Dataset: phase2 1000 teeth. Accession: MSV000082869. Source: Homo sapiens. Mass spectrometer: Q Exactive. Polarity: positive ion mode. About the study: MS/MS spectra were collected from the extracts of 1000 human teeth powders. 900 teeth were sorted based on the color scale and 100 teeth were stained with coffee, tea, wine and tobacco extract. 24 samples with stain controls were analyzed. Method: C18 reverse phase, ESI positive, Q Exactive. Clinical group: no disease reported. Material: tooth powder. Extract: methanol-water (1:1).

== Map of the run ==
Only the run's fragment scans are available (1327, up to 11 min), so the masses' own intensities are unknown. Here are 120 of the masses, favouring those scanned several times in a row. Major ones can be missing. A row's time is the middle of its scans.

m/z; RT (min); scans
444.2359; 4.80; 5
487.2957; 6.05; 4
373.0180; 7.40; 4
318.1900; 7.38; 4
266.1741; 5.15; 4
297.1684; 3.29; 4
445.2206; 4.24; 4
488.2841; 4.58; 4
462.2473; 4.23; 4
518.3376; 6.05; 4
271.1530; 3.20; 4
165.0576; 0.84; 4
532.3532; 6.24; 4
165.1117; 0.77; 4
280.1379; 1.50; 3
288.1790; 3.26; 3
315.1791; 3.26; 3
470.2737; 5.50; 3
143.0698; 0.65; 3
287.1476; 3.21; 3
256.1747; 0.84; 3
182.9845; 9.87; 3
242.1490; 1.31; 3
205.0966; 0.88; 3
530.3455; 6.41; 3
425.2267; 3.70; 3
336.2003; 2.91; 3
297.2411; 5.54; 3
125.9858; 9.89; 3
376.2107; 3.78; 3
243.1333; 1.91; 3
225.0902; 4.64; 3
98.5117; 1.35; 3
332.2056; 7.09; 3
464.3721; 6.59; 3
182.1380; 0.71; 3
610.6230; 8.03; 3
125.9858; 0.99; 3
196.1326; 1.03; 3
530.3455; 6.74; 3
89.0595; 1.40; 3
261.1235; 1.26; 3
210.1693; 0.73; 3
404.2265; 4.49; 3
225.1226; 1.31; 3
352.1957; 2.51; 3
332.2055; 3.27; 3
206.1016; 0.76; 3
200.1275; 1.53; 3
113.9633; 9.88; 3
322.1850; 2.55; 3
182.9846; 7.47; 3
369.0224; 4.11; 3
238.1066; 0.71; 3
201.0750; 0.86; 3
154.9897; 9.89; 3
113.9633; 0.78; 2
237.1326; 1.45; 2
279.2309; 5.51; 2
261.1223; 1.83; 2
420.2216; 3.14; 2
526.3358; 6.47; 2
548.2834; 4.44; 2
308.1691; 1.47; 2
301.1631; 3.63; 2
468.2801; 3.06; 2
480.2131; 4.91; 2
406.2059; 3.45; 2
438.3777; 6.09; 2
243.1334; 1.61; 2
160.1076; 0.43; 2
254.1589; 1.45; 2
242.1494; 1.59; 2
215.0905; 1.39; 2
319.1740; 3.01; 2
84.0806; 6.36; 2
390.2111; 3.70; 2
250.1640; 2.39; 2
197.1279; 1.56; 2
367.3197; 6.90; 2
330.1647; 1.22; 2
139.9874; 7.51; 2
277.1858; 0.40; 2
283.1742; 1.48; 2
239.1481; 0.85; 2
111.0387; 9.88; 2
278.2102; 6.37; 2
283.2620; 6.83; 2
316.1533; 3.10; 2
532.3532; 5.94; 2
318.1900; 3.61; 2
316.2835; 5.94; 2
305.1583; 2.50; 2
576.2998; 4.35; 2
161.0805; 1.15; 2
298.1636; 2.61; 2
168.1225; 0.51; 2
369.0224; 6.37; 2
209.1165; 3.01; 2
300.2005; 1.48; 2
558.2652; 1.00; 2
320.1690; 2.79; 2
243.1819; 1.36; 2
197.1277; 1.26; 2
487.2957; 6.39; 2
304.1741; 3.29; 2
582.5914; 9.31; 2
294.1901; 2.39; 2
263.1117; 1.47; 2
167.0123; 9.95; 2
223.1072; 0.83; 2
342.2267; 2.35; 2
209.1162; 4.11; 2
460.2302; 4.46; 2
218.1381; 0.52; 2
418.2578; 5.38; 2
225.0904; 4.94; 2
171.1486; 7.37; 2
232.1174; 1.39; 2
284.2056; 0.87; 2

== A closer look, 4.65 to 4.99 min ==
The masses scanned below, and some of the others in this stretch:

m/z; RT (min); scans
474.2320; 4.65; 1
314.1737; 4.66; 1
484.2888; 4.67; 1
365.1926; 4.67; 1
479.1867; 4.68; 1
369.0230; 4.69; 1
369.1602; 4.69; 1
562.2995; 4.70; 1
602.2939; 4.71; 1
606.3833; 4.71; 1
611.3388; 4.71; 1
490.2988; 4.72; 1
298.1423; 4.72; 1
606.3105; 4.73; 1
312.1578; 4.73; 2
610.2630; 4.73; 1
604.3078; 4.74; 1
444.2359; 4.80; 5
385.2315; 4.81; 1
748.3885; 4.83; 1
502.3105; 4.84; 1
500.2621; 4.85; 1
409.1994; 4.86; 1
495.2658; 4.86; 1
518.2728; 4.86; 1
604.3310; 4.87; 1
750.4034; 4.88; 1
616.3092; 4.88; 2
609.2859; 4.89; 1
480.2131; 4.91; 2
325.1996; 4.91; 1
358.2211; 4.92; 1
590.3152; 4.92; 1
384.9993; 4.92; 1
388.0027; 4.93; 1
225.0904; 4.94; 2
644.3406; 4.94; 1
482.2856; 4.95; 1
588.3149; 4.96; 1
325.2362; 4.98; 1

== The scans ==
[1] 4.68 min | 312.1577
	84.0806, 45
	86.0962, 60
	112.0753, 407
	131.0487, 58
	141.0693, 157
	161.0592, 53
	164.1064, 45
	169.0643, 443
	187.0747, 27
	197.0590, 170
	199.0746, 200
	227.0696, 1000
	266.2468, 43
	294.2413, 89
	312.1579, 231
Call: Likely Piperettine, O=C(C=CC=CC=Cc1ccc2c(c1)OCO2)N1CCCCC1 (C19H21NO3, [M+H]+).
Peak formulas, by exact mass:
  84.0806 C5H10N+ tetrahydropyridinium (piperidine type)
  86.0962 C5H12N+
  112.0753 C6H10NO+
  131.0487 C9H7O+ (C10H15NO2 lost)
  141.0693 C11H9+ (C8H13NO3 lost)
  161.0592 C10H9O2+ (C9H13NO lost)
  164.1064 C10H14NO+ (C9H8O2 lost)
  169.0643 C12H9O+ (C7H13NO2 lost)
  197.0590 C13H9O2+ (C6H13NO lost)
  199.0746 C13H11O2+ (C6H11NO lost)
  227.0696 C14H11O3+ (C5H11N lost)
  312.1579 C19H22NO3+ (precursor)
Possible structures for C19H21NO3 [M+H]+ (probability):
  Piperettine, O=C(C=CC=CC=Cc1ccc2c(c1)OCO2)N1CCCCC1 (0.71)
  not listed (0.29)

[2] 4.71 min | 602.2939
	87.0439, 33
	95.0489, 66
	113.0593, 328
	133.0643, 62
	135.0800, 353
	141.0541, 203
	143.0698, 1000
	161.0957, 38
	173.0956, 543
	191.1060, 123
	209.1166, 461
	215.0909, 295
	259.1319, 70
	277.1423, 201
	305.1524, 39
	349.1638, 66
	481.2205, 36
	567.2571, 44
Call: Formula candidates: C32H44NO10+ 0.73. The first would be C32H40O10 as [M+NH4]+. Under C32H44NO10+: peaks explained: 567.2571 C32H39O9+, 349.1638 C19H25O6+, 277.1423 C16H21O4+, 259.1319 C16H19O3+, 215.0909 C10H15O5+, 209.1166 C12H17O3+, 191.1060 C12H15O2+, 173.0956 C12H13O+, 143.0698 C7H11O3+, 141.0541 C7H9O3+, 135.0800 C9H11O+, 133.0643 C9H9O+, 113.0593 C6H9O2+, 95.0489 C6H7O+.

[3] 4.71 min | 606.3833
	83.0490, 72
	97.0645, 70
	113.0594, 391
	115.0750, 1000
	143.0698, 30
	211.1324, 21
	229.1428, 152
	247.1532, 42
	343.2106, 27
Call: Best ion formula, uncertain: C30H56NO11+.
Peak formulas, by exact mass:
  83.0490 C5H7O+
  97.0645 C6H9O+
  113.0594 C6H9O2+
  115.0750 C6H11O2+
  229.1428 C12H21O4+
  247.1532 C12H23O5+

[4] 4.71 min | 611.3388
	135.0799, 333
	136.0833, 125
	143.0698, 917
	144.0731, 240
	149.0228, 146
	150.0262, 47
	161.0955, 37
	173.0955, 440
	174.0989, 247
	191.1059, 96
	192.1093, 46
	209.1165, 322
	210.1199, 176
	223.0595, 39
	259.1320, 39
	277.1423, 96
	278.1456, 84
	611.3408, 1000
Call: Low-mass fragments fit 143.0698 C7H11O3+, 135.0799 C9H11O+.

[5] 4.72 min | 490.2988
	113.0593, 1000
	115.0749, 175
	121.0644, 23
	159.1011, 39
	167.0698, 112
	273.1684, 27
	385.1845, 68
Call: Best ion formula, uncertain: C24H44NO9+.
Peak formulas, by exact mass:
  113.0593 C6H9O2+
  115.0749 C6H11O2+
  167.0698 C9H11O3+

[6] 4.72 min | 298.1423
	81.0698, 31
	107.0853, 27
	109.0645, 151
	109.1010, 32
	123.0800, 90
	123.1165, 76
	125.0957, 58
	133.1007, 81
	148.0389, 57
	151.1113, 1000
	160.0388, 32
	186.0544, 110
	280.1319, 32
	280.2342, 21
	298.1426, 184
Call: Composition C18H20NO3+; not identified further. Likely class: Isoindoles and derivatives.
Peak formulas, by exact mass:
  109.0645 C7H9O+ (C11H11NO2 lost)
  123.0800 C8H11O+ (C10H9NO2 lost)
  123.1165 C9H15+ (C9H5NO3 lost)
  125.0957 C8H13O+ (C10H7NO2 lost)
  133.1007 C10H13+ (C8H7NO3 lost)
  148.0389 C8H6NO2+ (C10H14O lost)
  151.1113 C10H15O+ (C8H5NO2 lost)
  186.0544 C11H8NO2+ (C7H12O lost)
  298.1426 C18H20NO3+ (precursor)

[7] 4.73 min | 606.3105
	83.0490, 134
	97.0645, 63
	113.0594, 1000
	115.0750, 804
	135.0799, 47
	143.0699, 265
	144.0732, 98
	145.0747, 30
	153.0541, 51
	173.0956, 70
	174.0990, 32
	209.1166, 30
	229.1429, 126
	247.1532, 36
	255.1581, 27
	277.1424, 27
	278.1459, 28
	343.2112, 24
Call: Low-mass fragments fit 153.0541 C8H9O3+, 143.0699 C7H11O3+, 115.0750 C6H11O2+, 113.0594 C6H9O2+, 97.0645 C6H9O+, 83.0490 C5H7O+.

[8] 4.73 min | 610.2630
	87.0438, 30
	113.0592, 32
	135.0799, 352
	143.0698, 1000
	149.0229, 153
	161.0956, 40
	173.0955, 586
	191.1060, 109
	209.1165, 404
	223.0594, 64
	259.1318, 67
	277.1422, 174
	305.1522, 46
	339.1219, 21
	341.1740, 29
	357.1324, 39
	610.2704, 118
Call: Formula candidates: C33H40NO10+ 0.50. Under C33H40NO10+: peaks explained: 305.1522 C21H21O2+, 277.1422 C16H21O4+, 259.1318 C16H19O3+, 223.0594 C11H11O5+, 209.1165 C12H17O3+, 191.1060 C12H15O2+, 173.0955 C12H13O+, 161.0956 C11H13O+, 149.0229 C8H5O3+, 143.0698 C7H11O3+, 135.0799 C9H11O+.

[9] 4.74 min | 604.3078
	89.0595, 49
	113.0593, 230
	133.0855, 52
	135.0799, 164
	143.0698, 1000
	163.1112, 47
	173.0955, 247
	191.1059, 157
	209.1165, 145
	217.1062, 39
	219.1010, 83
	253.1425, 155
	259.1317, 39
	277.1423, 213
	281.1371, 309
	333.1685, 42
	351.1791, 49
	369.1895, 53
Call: C32H46NO10+; most likely C32H42O10 as [M+NH4]+. No structure assigned.
Peak formulas, by exact mass:
  89.0595 C4H9O2+
  113.0593 C6H9O2+
  133.0855 C6H13O3+
  135.0799 C9H11O+
  143.0698 C7H11O3+
  163.1112 C11H15O+
  173.0955 C12H13O+
  191.1059 C12H15O2+
  209.1165 C12H17O3+
  219.1010 C13H15O3+
  253.1425 C14H21O4+
  277.1423 C16H21O4+
  281.1371 C15H21O5+
  333.1685 C19H25O5+
  351.1791 C19H27O6+
  369.1895 C19H29O7+
Possible structures for C32H42O10 [M+NH4]+ (probability):
  C=C(C)C(=O)OCC(O)COCC(O)COc1ccc(C(C)(C)c2ccc(OCC(O)COC(=O)C(=C)C)cc2)cc1 (in silico) (0.16)
  not listed (0.84)

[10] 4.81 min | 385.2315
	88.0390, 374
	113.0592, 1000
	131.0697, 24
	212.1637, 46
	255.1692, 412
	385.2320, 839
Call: Tentatively C=C(C)C(=O)OCCOC(=O)NC1CC(C)(C)CC(C)(CNC(=O)OC)C1 or a related isomer (C19H32N2O6, [M+H]+). Likely class: Carboxylic acids and derivatives.
Peak formulas, by exact mass:
  88.0390 C3H6NO2+
  113.0592 C6H9O2+
  212.1637 C12H22NO2+ (C7H11NO4 lost)
  255.1692 C13H23N2O3+ (C6H10O3 lost)
  385.2320 C19H33N2O6+ (precursor)
Possible structures for C19H32N2O6 [M+H]+ (probability):
  C=C(C)C(=O)OCCOC(=O)NC1CC(C)(C)CC(C)(CNC(=O)OC)C1 (0.41)
  C=C(C)C(=O)OCCOC(=O)NCC1(C)CC(NC(=O)OC)CC(C)(C)C1 (in silico) (0.08)
  not listed (0.51)

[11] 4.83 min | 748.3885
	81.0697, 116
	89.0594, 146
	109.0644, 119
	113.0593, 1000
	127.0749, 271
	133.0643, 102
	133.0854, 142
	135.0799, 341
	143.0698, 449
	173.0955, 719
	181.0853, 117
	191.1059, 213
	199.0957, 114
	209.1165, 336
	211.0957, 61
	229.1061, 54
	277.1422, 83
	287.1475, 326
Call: Formula candidates: C39H58NO13+ 0.51. Under C39H58NO13+: peaks explained: 287.1475 C14H23O6+, 277.1422 C16H21O4+, 229.1061 C11H17O5+, 211.0957 C11H15O4+, 209.1165 C12H17O3+, 199.0957 C10H15O4+, 191.1059 C12H15O2+, 181.0853 C10H13O3+, 173.0955 C12H13O+, 143.0698 C7H11O3+, 135.0799 C9H11O+, 133.0854 C6H13O3+, 133.0643 C9H9O+, 127.0749 C7H11O2+, 113.0593 C6H9O2+, 109.0644 C7H9O+, 89.0594 C4H9O2+, 81.0697 C6H9+.

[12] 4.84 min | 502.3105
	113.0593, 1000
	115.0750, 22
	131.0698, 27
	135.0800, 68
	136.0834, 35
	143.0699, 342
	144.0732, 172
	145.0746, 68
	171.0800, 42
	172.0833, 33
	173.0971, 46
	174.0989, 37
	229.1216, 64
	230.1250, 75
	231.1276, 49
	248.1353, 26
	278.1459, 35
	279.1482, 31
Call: Best ion formula, uncertain: C24H44N3O8+. A better scan would help confirm this.
Peak formulas, by exact mass:
  113.0593 C6H9O2+
  135.0800 C9H11O+
  143.0699 C7H11O3+
  171.0800 C12H11O+
  229.1216 C15H17O2+

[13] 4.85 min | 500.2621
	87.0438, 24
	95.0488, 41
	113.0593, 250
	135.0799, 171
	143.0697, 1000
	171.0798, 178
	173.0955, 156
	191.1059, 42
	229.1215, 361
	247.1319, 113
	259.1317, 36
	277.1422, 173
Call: C28H38NO7+; most likely C28H34O7 as [M+NH4]+. No structure assigned. Likely class: Benzene and substituted derivatives.
Peak formulas, by exact mass:
  95.0488 C6H7O+
  113.0593 C6H9O2+
  135.0799 C9H11O+
  143.0697 C7H11O3+
  171.0798 C12H11O+
  173.0955 C12H13O+
  191.1059 C12H15O2+
  229.1215 C15H17O2+
  247.1319 C15H19O3+
  277.1422 C16H21O4+

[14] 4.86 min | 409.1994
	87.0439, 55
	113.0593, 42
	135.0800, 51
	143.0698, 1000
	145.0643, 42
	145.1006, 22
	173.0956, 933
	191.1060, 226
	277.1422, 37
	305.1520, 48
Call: Best ion formula, uncertain: C25H29O5+.
Peak formulas, by exact mass:
  87.0439 C4H7O2+
  113.0593 C6H9O2+
  135.0800 C9H11O+
  143.0698 C7H11O3+
  145.0643 C10H9O+
  173.0956 C12H13O+
  191.1060 C12H15O2+
  305.1520 C21H21O2+ (C4H8O3 lost)
Possible structures for C25H30O6 [M+H-H2O]+ (probability):
  C=C(C)C(=O)OCC(O)COc1ccc(C(C)(C)c2ccc(OCC3CO3)cc2)cc1 (0.10)
  not listed (0.90)

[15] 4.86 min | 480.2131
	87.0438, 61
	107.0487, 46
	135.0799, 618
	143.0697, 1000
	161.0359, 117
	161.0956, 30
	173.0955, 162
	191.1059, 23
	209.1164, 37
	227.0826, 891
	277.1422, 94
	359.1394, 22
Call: C25H35ClNO6+; most likely C25H31ClO6 as [M+NH4]+. No structure assigned. Likely class: Benzene and substituted derivatives.
Peak formulas, by exact mass:
  87.0438 C4H7O2+
  107.0487 C7H7O+
  135.0799 C9H11O+
  143.0697 C7H11O3+
  161.0359 C7H10ClO2+
  173.0955 C12H13O+
  227.0826 C12H16ClO2+
  277.1422 C16H21O4+
Possible structures for C25H31ClO6 [M+NH4]+ (probability):
  C=C(C)C(=O)OCC(O)COc1ccc(C(C)(C)c2ccc(OCC(O)CCl)cc2)cc1 (in silico) (0.19)
  CC=CC(=O)OCC(O)COc1ccc(C(C)(C)c2ccc(OCC(O)CCl)cc2)cc1 (in silico) (0.04)
  not listed (0.77)

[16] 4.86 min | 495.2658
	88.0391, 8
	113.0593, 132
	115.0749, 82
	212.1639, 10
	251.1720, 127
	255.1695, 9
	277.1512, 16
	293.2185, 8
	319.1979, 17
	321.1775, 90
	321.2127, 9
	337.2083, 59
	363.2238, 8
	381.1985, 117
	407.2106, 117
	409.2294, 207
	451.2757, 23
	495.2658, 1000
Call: C23H40N2NaO8+; most likely C23H40N2O8 as [M+Na]+. No structure assigned. Likely class: Carboxylic acids and derivatives.
Peak formulas, by exact mass:
  113.0593 C6H9O2+
  115.0749 C6H11O2+
  212.1639 C12H22NO2+
  251.1720 C12H24N2NaO2+
  255.1695 C13H23N2O3+
  277.1512 C13H22N2NaO3+
  319.1979 C16H28N2NaO3+ (C7H12O5 lost)
  321.1775 C15H26N2NaO4+ (C8H14O4 lost)
  321.2127 C16H30N2NaO3+ (C7H10O5 lost)
  337.2083 C16H30N2NaO4+ (C7H10O4 lost)
  363.2238 C18H32N2NaO4+ (C5H8O4 lost)
  381.1985 C17H30N2NaO6+ (C6H10O2 lost)
  409.2294 C19H34N2NaO6+ (C4H6O2 lost)
  451.2757 C22H40N2NaO6+ (CO2 lost)
  495.2658 C23H40N2NaO8+ (precursor)
Possible structures for C23H40N2O8 [M+Na]+ (probability):
  C=C(C)C(=O)OCCOC(=O)NCC(C)CC(C)(C)CCNC(=O)OCCOC(=O)C(C)C (in silico) (0.09)
  C=C(C)C(=O)OCCOC(=O)NCCC(C)CC(C)(C)CNC(=O)OCCOC(=O)C(C)C (0.08)
  not listed (0.83)

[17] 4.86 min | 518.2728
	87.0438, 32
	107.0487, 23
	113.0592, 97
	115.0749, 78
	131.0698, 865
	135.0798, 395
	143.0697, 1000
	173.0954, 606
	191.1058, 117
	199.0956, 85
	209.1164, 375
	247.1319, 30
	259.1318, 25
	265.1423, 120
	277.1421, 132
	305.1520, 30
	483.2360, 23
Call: C28H40NO8+; most likely C28H36O8 as [M+NH4]+. No structure assigned. Likely class: Benzene and substituted derivatives.
Peak formulas, by exact mass:
  113.0592 C6H9O2+
  115.0749 C6H11O2+
  131.0698 C6H11O3+
  135.0798 C9H11O+
  143.0697 C7H11O3+
  173.0954 C12H13O+
  191.1058 C12H15O2+
  199.0956 C10H15O4+
  209.1164 C12H17O3+
  265.1423 C15H21O4+
  277.1421 C16H21O4+
Possible structures for C28H36O8 [M+NH4]+ (probability):
  C=C(C)C(=O)OCC(O)COc1ccc(C(C)(C)c2ccc(OCC(O)COC(=O)CC)cc2)cc1 (in silico) (0.19)
  C=CC(O)OCC(O)COc1ccc(C(C)(C)c2ccc(OCC(O)COC3OC3C=C)cc2)cc1 (0.04)
  not listed (0.77)

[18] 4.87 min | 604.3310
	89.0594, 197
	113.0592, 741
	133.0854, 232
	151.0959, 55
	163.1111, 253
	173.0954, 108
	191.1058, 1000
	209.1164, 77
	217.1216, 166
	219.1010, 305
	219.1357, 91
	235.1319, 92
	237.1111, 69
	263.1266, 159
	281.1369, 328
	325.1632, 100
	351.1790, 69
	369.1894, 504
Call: Best ion formula, uncertain: C29H50NO12+.
Peak formulas, by exact mass:
  89.0594 C4H9O2+
  113.0592 C6H9O2+
  133.0854 C6H13O3+
  151.0959 C6H15O4+
  163.1111 C11H15O+
  173.0954 C12H13O+
  191.1058 C12H15O2+
  209.1164 C12H17O3+
  217.1216 C14H17O2+
  219.1010 C13H15O3+
  235.1319 C14H19O3+
  237.1111 C13H17O4+
  263.1266 C15H19O4+
  281.1369 C15H21O5+
  325.1632 C17H25O6+
  351.1790 C19H27O6+
  369.1894 C19H29O7+

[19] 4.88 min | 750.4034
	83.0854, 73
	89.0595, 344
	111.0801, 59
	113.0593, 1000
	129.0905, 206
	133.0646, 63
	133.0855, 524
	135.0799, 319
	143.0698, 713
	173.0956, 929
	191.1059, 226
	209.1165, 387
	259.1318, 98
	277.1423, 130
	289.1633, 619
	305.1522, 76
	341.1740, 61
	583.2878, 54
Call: Formula candidates: C39H60NO13+ 0.54. Under C39H60NO13+: fragments: 341.1740 C21H25O4+, 305.1522 C21H21O2+, 289.1633 C14H25O6+, 277.1423 C16H21O4+, 259.1318 C16H19O3+, 209.1165 C12H17O3+, 191.1059 C12H15O2+, 173.0956 C12H13O+, 143.0698 C7H11O3+, 135.0799 C9H11O+, 133.0855 C6H13O3+, 133.0646 C9H9O+, 129.0905 C7H13O2+, 113.0593 C6H9O2+, 111.0801 C7H11O+, 89.0595 C4H9O2+, 83.0854 C6H11+.

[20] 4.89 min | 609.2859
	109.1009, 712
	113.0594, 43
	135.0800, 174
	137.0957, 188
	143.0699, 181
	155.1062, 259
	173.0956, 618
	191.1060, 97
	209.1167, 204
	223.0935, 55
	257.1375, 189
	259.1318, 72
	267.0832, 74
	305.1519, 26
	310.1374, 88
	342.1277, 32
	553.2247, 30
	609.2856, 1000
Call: Low-mass fragments fit 155.1062 C9H15O2+, 143.0699 C7H11O3+, 137.0957 C9H13O+, 135.0800 C9H11O+, 113.0594 C6H9O2+, 109.1009 C8H13+. Formula candidates: C29H46NaO12+ 0.12.

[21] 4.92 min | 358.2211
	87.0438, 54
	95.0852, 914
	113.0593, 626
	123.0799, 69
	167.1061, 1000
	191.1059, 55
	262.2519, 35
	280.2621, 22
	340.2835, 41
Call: C18H32NO6+; most likely C18H28O6 as [M+NH4]+. No structure assigned. Likely class: Carboxylic acids and derivatives.
Peak formulas, by exact mass:
  87.0438 C4H7O2+
  95.0852 C7H11+
  113.0593 C6H9O2+
  123.0799 C8H11O+
  167.1061 C10H15O2+ (C8H17NO4 lost)
  191.1059 C12H15O2+

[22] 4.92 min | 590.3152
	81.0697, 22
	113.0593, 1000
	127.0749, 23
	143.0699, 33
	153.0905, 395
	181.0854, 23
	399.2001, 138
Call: C28H48NO12+; most likely C28H44O12 as [M+NH4]+. No structure assigned.
Peak formulas, by exact mass:
  113.0593 C6H9O2+
  153.0905 C9H13O2+
  399.2001 C20H31O8+ (C8H17NO4 lost)
Possible structures for C28H44O12 [M+NH4]+ (probability):
  C=C(C)C(=O)OCCOCCOCCOC(=O)C1CCC(C(=O)OCCOCCOCCOC(=O)C(=C)C)CC1 (in silico) (0.10)
  not listed (0.90)

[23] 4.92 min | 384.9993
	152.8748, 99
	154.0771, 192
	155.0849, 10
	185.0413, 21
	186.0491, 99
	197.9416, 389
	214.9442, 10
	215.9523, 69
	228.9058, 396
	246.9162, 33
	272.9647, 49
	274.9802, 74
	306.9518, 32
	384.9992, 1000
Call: Reads as inorganic or metal-containing ion.

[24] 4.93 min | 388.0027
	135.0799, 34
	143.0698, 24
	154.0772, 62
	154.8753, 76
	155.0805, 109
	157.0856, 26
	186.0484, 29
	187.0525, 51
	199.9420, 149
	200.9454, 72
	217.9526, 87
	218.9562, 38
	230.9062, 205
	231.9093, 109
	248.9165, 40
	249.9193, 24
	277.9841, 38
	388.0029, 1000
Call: Reads as inorganic or metal-containing ion.

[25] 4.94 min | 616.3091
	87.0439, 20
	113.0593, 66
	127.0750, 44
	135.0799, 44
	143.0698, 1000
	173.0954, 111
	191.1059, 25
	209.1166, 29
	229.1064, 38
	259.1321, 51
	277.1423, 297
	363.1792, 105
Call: C33H46NO10+; most likely C33H42O10 as [M+NH4]+. No structure assigned. Likely class: Benzene and substituted derivatives.
Peak formulas, by exact mass:
  113.0593 C6H9O2+
  127.0750 C7H11O2+
  135.0799 C9H11O+
  143.0698 C7H11O3+
  173.0954 C12H13O+
  259.1321 C16H19O3+
  277.1423 C16H21O4+
  363.1792 C20H27O6+

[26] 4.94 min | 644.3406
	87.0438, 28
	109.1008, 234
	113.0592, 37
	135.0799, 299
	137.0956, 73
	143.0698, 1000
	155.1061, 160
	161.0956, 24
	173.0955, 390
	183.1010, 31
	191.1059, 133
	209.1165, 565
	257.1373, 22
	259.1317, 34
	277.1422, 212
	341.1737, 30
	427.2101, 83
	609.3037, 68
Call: Best ion formula, uncertain: C33H51NNaO10+. Another ion of the same compound would help confirm this.
Peak formulas, by exact mass:
  109.1008 C8H13+
  135.0799 C9H11O+
  137.0956 C9H13O+
  143.0698 C7H11O3+
  155.1061 C9H15O2+
  173.0955 C12H13O+
  191.1059 C12H15O2+
  209.1165 C12H17O3+
  277.1422 C16H21O4+
  427.2101 C25H31O6+

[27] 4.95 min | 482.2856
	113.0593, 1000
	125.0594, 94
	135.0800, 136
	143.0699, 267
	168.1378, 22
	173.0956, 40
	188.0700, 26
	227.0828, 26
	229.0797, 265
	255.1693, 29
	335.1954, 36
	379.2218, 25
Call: Best ion formula, uncertain: C24H45KNO6+. Another ion of the same compound would help confirm this.
Peak formulas, by exact mass:
  113.0593 C6H9O2+
  125.0594 C7H9O2+
  135.0800 C9H11O+
  143.0699 C7H11O3+
  173.0956 C12H13O+

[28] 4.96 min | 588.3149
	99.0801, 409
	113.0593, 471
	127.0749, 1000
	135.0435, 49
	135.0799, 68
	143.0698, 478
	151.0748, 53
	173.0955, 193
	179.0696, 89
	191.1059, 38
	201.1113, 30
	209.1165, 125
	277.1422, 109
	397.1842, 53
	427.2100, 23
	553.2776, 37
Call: C32H46NO9+; most likely C32H42O9 as [M+NH4]+. No structure assigned. Likely class: Benzene and substituted derivatives.
Peak formulas, by exact mass:
  99.0801 C6H11O+
  113.0593 C6H9O2+
  127.0749 C7H11O2+
  135.0435 C8H7O2+
  135.0799 C9H11O+
  143.0698 C7H11O3+
  151.0748 C9H11O2+
  173.0955 C12H13O+
  179.0696 C10H11O3+
  209.1165 C12H17O3+
  277.1422 C16H21O4+
  397.1842 C20H29O8+ (C12H17NO lost)

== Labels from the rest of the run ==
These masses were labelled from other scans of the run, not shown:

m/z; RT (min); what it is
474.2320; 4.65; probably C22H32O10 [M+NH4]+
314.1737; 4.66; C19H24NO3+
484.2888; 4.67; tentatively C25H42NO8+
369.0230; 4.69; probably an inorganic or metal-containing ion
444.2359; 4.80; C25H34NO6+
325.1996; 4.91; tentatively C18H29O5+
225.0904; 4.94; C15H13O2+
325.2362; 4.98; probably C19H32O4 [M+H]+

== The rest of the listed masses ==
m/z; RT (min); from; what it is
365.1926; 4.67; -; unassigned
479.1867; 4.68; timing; probably [M+Na]+ of the molecule that gives 474.2320 (C22H32O10)
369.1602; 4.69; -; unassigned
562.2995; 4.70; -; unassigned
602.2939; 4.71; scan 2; unassigned
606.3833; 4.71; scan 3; tentatively C30H56NO11+
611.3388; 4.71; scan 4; unassigned
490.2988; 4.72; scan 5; tentatively C24H44NO9+
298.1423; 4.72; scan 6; C18H20NO3+
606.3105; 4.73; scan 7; unassigned
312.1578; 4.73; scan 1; likely Piperettine, C19H21NO3 [M+H]+
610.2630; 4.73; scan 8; unassigned
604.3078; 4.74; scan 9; probably C32H42O10 [M+NH4]+
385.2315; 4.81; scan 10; tentatively C=C(C)C(=O)OCCOC(=O)NC1CC(C)(C)CC(C)(CNC(=O)OC)C1 or an isomer, C19H32N2O6 [M+H]+, usually a lab contaminant
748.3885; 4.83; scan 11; unassigned
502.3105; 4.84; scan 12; tentatively C24H44N3O8+
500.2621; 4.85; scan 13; probably C28H34O7 [M+NH4]+
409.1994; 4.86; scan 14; tentatively C25H29O5+
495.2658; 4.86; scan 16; probably C23H40N2O8 [M+Na]+
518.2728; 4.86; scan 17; probably C28H36O8 [M+NH4]+
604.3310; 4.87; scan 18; tentatively C29H50NO12+
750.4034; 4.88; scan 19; unassigned
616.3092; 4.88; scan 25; probably C33H42O10 [M+NH4]+
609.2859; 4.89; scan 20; unassigned
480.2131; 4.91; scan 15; probably C25H31ClO6 [M+NH4]+
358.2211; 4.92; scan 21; probably C18H28O6 [M+NH4]+
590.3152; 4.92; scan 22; probably C28H44O12 [M+NH4]+
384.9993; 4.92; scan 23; probably an inorganic or metal-containing ion
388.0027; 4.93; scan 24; probably an inorganic or metal-containing ion
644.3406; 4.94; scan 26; tentatively C33H51NNaO10+
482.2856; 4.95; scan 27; tentatively C24H45KNO6+
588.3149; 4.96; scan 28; probably C32H42O9 [M+NH4]+

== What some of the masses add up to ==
- At 4.65 min, 2 masses probably come from one molecule, C22H32O10: 474.2320 [M+NH4]+ and 479.1867 [M+Na]+.